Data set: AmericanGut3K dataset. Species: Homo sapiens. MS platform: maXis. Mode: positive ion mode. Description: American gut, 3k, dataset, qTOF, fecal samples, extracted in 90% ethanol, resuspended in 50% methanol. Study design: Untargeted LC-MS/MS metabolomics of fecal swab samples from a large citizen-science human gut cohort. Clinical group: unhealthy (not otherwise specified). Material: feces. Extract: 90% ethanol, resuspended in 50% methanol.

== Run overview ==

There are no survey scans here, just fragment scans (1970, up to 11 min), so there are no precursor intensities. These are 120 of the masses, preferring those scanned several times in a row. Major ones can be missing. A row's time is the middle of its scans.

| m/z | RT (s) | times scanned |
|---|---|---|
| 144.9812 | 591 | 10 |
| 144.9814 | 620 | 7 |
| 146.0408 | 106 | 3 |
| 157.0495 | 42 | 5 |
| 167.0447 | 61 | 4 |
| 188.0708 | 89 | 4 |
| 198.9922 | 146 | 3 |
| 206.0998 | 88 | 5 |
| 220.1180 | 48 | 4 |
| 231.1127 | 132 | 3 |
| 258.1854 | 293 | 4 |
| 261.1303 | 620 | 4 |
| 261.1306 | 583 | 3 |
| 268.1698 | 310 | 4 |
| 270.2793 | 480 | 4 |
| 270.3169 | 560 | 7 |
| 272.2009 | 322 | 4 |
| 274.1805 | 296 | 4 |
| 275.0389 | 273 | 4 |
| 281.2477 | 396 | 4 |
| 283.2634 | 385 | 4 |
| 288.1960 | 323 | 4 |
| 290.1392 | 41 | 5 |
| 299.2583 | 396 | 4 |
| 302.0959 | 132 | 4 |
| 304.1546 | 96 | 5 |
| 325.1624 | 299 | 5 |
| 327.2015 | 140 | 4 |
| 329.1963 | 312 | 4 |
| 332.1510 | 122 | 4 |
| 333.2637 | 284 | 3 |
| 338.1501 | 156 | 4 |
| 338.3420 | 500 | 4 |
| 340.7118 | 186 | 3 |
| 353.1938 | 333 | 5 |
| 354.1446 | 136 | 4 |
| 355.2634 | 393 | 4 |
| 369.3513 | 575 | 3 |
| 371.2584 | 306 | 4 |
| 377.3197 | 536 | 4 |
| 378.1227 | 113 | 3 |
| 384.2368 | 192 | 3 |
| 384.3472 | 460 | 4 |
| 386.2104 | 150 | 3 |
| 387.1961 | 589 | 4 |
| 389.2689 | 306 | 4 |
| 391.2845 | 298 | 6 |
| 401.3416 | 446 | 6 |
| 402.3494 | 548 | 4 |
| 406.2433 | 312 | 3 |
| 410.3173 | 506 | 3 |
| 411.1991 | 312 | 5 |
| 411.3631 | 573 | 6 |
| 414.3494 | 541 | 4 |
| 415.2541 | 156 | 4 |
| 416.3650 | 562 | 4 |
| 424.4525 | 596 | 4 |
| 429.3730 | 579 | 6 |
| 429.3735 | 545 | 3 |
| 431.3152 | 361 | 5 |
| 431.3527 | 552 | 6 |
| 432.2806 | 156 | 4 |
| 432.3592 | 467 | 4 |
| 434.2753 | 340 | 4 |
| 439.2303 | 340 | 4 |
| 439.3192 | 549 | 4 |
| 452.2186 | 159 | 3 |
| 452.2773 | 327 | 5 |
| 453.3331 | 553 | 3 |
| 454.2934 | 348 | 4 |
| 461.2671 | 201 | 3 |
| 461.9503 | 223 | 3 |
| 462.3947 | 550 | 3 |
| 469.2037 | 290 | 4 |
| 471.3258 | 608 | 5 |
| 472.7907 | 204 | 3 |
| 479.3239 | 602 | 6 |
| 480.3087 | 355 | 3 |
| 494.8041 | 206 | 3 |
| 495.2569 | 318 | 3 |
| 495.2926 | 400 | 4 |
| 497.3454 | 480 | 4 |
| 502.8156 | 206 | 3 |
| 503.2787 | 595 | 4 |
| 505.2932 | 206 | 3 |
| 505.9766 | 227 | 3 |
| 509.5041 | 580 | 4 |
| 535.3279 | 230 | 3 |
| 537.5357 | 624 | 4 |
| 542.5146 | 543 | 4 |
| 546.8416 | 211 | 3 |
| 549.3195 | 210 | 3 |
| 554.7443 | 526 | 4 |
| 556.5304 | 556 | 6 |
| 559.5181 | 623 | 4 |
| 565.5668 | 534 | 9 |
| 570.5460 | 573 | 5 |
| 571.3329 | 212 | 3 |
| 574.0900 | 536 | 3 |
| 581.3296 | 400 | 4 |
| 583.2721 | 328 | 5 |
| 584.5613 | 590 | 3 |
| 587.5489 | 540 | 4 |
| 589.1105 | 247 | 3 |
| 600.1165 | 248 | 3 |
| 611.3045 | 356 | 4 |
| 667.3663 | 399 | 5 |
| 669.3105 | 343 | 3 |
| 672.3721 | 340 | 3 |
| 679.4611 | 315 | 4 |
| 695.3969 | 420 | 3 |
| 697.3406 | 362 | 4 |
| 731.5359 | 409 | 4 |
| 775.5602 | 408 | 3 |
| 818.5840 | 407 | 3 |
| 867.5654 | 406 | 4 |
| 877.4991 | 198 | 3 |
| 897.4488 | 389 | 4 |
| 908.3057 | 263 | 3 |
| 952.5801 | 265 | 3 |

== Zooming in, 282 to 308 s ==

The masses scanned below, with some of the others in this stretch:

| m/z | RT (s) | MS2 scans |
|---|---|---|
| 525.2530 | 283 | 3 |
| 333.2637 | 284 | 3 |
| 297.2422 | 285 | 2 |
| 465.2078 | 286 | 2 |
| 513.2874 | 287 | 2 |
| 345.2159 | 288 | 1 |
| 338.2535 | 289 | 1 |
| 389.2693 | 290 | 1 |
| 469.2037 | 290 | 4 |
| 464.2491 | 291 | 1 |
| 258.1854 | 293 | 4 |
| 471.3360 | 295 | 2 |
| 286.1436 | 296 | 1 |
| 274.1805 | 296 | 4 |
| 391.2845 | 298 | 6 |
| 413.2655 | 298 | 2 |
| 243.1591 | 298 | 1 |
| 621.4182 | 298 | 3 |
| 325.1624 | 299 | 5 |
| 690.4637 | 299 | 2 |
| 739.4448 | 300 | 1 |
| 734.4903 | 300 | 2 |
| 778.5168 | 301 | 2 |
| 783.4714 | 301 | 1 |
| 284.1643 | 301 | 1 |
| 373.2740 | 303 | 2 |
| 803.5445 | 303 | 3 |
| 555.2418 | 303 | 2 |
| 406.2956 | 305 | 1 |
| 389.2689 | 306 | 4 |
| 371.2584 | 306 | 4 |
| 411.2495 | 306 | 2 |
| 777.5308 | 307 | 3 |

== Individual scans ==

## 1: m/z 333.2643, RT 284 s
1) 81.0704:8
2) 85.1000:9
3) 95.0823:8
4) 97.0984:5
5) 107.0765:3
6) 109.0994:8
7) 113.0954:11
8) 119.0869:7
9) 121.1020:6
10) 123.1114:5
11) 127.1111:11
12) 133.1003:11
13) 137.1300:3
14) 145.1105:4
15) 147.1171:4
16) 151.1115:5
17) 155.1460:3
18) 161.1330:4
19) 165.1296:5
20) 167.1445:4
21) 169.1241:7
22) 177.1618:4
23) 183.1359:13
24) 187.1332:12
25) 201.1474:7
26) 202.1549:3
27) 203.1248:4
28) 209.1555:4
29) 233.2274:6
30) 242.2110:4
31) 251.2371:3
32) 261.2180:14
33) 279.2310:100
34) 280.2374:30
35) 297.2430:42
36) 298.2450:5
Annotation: C18H37O5+; most likely C18H36O5 as [M+H]+. No structure assigned. This scan alone may not settle the call. Confidence 0.76.
Assigned peaks: 81.0704: C6H9+; 85.1000: C6H13+; 113.0954: C7H13O+; 127.1111: C8H15O+; 147.1171: C11H15+; 151.1115: C10H15O+; 187.1332: C10H19O3+; 201.1474: C11H21O3+; 279.2310: C18H31O2+ (loss of 3 H2O)

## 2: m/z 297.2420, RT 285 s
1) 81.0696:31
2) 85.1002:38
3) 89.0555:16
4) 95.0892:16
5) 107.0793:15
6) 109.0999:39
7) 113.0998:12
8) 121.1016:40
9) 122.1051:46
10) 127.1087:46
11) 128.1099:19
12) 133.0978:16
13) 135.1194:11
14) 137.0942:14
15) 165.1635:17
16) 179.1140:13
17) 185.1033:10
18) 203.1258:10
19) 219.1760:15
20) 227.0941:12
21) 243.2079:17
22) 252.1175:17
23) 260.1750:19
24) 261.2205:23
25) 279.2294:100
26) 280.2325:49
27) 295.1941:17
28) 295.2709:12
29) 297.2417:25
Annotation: C18H33O3+; most likely C18H32O3 as [M+H]+. No structure assigned.

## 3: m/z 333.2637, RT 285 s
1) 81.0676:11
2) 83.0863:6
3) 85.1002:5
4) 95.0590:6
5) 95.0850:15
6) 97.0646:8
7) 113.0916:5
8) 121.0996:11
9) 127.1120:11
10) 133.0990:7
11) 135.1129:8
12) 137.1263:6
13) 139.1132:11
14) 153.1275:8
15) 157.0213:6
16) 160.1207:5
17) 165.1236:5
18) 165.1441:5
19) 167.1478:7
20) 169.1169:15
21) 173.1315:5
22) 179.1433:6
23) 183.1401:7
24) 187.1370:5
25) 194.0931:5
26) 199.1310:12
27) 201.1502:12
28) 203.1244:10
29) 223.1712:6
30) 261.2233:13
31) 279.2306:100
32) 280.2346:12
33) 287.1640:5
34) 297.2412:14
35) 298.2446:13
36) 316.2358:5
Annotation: C18H37O5+; most likely C18H36O5 as [M+H]+. No structure assigned. This scan alone may not settle the call. Confidence 0.76.
Assigned peaks: 85.1002: C6H13+; 95.0850: C7H11+; 97.0646: C6H9O+; 127.1120: C8H15O+; 153.1275: C10H17O+; 173.1315: C13H17+; 179.1433: C12H19O+; 279.2306: C18H31O2+ (loss of 3 H2O); 297.2412: C18H33O3+ (loss of 2 H2O)

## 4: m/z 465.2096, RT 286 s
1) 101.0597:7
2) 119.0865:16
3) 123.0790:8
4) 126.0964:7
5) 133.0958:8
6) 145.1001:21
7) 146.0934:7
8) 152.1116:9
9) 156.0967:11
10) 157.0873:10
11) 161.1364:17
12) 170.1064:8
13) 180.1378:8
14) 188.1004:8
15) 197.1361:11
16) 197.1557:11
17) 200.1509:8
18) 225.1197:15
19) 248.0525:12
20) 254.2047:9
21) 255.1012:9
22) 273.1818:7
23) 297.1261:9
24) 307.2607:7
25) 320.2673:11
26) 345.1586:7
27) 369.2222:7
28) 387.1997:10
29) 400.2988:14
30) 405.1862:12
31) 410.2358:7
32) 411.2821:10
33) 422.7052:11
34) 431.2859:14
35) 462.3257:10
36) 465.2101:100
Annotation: Tentative composition C22H34NaO9+. This scan alone may not settle the call.

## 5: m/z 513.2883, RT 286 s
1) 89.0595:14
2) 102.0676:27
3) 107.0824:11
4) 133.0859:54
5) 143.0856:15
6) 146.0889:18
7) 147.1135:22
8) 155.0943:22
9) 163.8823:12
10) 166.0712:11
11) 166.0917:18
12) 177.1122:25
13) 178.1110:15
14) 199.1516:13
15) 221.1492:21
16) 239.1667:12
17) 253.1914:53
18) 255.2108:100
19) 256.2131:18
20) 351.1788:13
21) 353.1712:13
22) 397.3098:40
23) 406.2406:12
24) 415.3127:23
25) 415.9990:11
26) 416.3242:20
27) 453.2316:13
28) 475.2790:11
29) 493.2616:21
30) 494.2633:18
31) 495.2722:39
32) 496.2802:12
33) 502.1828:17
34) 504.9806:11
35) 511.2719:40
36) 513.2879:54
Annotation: C27H45O7S+; most likely C27H44O7S as [M+H]+. No structure assigned.

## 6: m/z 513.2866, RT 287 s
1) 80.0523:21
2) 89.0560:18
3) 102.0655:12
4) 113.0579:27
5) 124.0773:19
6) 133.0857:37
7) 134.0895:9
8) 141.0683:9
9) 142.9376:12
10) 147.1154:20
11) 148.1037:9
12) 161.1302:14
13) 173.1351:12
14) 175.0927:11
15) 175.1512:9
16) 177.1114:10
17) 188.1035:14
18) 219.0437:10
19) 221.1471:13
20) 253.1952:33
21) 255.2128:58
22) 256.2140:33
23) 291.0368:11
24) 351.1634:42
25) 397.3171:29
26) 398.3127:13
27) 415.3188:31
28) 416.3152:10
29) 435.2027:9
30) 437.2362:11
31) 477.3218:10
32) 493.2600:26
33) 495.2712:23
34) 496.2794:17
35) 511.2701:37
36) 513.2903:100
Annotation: By mass alone: 102.0655 C3H8N3O+. Formula: undetermined. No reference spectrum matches.

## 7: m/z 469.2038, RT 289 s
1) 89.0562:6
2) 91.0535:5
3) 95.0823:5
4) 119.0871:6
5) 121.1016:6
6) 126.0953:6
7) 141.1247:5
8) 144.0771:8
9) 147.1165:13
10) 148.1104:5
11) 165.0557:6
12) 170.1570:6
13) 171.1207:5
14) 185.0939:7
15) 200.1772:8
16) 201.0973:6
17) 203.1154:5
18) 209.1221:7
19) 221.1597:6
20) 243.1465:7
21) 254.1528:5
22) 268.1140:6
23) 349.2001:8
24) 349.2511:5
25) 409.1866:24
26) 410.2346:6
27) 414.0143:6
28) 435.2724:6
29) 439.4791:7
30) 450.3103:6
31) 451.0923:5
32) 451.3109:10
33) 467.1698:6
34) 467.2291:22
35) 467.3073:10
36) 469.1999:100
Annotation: Tentative composition C21H34NaO10+. This scan alone may not settle the call.

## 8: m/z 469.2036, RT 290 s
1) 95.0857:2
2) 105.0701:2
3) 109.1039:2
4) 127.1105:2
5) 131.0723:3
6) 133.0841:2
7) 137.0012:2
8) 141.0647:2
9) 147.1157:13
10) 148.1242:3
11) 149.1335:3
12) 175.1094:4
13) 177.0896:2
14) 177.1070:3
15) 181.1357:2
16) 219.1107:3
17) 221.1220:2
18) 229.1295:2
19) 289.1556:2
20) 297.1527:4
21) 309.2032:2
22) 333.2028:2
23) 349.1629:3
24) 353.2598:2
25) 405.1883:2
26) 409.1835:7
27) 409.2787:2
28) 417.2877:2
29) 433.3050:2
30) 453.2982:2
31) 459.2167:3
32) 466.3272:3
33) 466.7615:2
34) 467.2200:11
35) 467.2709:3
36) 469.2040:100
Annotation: Tentative composition C21H34NaO10+. This scan alone may not settle the call.

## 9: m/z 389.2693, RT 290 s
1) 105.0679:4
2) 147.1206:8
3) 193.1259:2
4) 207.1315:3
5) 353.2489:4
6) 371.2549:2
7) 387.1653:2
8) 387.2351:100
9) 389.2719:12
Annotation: The ion is C24H37O4+. This scan alone may not settle the call. Some main peaks are unassigned, so the spectrum may be mixed.

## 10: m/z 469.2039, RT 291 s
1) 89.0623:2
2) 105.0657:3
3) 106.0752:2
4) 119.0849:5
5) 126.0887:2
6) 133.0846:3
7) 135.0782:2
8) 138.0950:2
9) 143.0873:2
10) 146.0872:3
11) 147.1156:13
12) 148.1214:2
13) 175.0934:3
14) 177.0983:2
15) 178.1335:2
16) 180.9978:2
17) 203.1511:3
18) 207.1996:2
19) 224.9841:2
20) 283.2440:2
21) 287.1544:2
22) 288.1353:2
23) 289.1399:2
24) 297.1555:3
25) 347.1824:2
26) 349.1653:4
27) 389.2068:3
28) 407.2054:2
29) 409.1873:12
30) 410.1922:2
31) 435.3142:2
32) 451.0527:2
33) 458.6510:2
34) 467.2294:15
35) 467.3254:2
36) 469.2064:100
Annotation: Losses from the precursor: C6H12O6 to 289.1399. By mass alone: 119.0849 C9H11+, 105.0657 C3H9N2O2+. Formula: undetermined. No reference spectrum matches.

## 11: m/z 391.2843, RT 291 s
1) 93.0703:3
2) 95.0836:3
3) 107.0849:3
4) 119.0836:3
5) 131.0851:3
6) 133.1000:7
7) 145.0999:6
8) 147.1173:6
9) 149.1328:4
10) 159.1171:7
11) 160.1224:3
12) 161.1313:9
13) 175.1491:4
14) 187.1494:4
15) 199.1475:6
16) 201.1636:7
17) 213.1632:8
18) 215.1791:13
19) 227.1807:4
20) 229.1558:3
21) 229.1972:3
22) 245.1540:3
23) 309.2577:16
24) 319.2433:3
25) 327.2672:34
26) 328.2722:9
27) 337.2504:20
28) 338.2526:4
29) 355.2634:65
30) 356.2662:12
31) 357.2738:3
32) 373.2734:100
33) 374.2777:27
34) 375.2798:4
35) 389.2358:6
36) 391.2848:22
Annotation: [M+H]+ of C24H38O4; best candidate, uncertain: 12-Ketolithocholic acid, CC(CCC(=O)O)C1CCC2C3CCC4CC(O)CCC4(C)C3CC(=O)C12C. Confidence 0.58. Class: Steroids and steroid derivatives.
Assigned peaks: 145.0999: C11H13+; 149.1328: C11H17+; 159.1171: C12H15+; 161.1313: C12H17+; 199.1475: C15H19+; 201.1636: C15H21+; 213.1632: C16H21+; 215.1791: C16H23+; 327.2672: C23H35O+ (loss of CH2O2 + H2O); 337.2504: C24H33O+ (loss of 3 H2O); 373.2734: C24H37O3+ (loss of H2O); 391.2848: precursor
Possible structures for C24H38O4 [M+H]+ (probability): 12-Ketolithocholic acid, CC(CCC(=O)O)C1CCC2C3CCC4CC(O)CCC4(C)C3CC(=O)C12C, p=58%; CC(CCC(=O)O)C1CCC2C3CCC4CCCCC4(C)C3C(=O)C(O)C12C, p=7%; 3beta-Hydroxy-11-oxo-5beta-cholan-24-oic Acid, CC(CCC(=O)O)C1CCC2C3CCC4CC(O)CCC4(C)C3C(=O)CC12C, p=4%; 3a,7k-chenodeoxy-cholic-acid, CC(CCC(=O)O)C1CCC2C3C(=O)CC4CC(O)CCC4(C)C3CCC12C, p=4%; 7beta-Hydroxy-12-oxo-5beta-cholan-24-oic Acid, CC(CCC(=O)O)C1CCC2C3C(O)CC4CCCCC4(C)C3CC(=O)C12C, p=4%; none of these, p=23%

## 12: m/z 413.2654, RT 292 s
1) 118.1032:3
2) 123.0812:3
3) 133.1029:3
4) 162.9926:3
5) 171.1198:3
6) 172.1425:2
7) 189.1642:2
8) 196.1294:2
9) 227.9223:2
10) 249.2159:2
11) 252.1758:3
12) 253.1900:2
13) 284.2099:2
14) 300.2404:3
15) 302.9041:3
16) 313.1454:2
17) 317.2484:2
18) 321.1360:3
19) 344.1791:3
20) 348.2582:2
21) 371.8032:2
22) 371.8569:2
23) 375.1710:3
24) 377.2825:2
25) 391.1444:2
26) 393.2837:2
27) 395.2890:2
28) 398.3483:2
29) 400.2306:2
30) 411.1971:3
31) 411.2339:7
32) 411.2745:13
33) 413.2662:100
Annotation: Elutes with scan 11, and the two masses fit one molecule, C24H38O4, as [M+H]+ there and [M+Na]+ here. That would make the ion C24H38NaO4+.

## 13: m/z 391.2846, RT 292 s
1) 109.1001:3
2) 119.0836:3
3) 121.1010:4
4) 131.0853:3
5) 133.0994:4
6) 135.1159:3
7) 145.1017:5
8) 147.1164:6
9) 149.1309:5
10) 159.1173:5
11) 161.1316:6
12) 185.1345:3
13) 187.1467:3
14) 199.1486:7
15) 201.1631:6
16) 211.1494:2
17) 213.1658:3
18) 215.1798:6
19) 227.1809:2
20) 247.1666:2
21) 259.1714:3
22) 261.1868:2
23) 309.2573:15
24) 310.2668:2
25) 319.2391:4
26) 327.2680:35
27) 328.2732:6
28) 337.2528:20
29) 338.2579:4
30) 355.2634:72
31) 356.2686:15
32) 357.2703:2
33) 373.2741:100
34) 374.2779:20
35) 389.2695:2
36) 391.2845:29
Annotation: [M+H]+ of C24H38O4; best candidate, uncertain: 12-Ketolithocholic acid, CC(CCC(=O)O)C1CCC2C3CCC4CC(O)CCC4(C)C3CC(=O)C12C.

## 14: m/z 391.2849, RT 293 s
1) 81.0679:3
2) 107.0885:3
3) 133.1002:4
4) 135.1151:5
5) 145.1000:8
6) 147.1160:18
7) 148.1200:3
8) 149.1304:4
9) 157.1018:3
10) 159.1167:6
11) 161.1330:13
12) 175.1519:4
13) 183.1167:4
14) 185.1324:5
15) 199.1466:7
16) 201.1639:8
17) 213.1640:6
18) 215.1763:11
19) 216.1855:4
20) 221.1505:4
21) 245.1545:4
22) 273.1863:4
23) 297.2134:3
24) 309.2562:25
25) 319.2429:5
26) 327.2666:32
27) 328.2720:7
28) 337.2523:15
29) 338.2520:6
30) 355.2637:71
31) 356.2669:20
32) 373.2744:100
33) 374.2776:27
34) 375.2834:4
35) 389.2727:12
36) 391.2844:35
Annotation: The ion is C24H39O4+. This scan alone may not settle the call.

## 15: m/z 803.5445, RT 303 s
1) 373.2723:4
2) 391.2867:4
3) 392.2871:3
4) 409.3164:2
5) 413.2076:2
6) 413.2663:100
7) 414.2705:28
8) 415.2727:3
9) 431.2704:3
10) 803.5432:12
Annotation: The ion is C48H76NaO8+. Confidence 1.00. Class: Steroids and steroid derivatives.
Assigned peaks: 373.2723: C24H37O3+; 413.2663: C26H37O4+; 803.5432: precursor

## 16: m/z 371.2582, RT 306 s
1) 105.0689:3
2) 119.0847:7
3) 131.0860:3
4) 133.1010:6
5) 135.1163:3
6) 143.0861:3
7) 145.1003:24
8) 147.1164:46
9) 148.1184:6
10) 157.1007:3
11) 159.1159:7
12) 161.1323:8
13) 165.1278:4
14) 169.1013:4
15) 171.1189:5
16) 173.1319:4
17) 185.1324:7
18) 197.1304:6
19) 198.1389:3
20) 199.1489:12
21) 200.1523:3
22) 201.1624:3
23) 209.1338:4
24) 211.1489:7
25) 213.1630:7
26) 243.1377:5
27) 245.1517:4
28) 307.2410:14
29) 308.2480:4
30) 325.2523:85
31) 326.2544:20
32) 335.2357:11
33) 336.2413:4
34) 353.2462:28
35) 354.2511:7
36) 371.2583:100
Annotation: The ion is C24H35O3+. Confidence 1.00. Class: Steroids and steroid derivatives. May be an in-source fragment.
Assigned peaks: 119.0847: C9H11+; 145.1003: C11H13+; 147.1164: C11H15+; 159.1159: C12H15+; 161.1323: C12H17+; 165.1278: C11H17O+; 169.1013: C13H13+; 173.1319: C13H17+; 185.1324: C14H17+; 213.1630: C16H21+; 243.1377: C16H19O2+; 245.1517: C16H21O2+; 307.2410: C23H31+ (loss of CH2O2 + H2O); 325.2523: C23H33O+ (loss of CH2O2); 335.2357: C24H31O+ (loss of 2 H2O); 353.2462: C24H33O2+ (loss of H2O); 371.2583: precursor

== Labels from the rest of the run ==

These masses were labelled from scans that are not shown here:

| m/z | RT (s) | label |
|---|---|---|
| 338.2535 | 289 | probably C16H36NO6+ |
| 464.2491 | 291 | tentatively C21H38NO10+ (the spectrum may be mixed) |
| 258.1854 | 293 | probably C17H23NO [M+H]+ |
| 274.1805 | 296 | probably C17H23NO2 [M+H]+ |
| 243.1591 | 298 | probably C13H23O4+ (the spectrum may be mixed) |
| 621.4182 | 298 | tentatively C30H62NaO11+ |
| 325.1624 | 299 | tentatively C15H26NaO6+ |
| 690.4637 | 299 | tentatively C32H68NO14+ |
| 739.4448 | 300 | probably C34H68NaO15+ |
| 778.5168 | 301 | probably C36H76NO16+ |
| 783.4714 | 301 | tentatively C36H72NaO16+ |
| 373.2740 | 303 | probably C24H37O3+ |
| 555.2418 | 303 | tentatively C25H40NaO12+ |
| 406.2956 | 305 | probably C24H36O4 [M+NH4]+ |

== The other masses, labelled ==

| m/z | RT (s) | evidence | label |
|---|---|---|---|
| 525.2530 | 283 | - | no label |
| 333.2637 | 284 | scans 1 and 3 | probably C18H36O5 [M+H]+ |
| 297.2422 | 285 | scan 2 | probably C18H32O3 [M+H]+ |
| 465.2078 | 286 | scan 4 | tentatively C22H34NaO9+ |
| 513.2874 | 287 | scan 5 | probably C27H44O7S [M+H]+ |
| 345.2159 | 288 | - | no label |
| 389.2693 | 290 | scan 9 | probably C24H37O4+ (the spectrum may be mixed) |
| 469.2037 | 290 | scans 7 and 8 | tentatively C21H34NaO10+ |
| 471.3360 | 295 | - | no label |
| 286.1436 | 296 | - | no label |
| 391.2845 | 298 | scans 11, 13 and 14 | tentatively 12-Ketolithocholic acid, C24H38O4 [M+H]+ |
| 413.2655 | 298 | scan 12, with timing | probably [M+Na]+ of the molecule that gives 391.2845 (tentatively 12-Ketolithocholic acid) |
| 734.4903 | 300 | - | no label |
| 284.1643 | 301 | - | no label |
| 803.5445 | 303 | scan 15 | C48H76NaO8+ |
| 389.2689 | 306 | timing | probably [M+H]+ of the molecule that gives 406.2956 (C24H36O4) |
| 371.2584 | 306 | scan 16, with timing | probably [M+H-H2O]+ of the molecule that gives 406.2956 (C24H36O4) |
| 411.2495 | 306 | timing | probably [M+Na]+ of the molecule that gives 406.2956 (C24H36O4) |
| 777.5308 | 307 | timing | probably [2M+H]+ of the molecule that gives 406.2956 (C24H36O4) |

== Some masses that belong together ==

- At 298 s, 2 masses probably come from one molecule, tentatively 12-Ketolithocholic acid (C24H38O4): 391.2845 [M+H]+ and 413.2655 [M+Na]+.
- At 305 s, 5 masses probably come from one molecule, C24H36O4: 406.2956 [M+NH4]+, 389.2689 [M+H]+, 411.2495 [M+Na]+, 371.2584 [M+H-H2O]+ and 777.5308 [2M+H]+.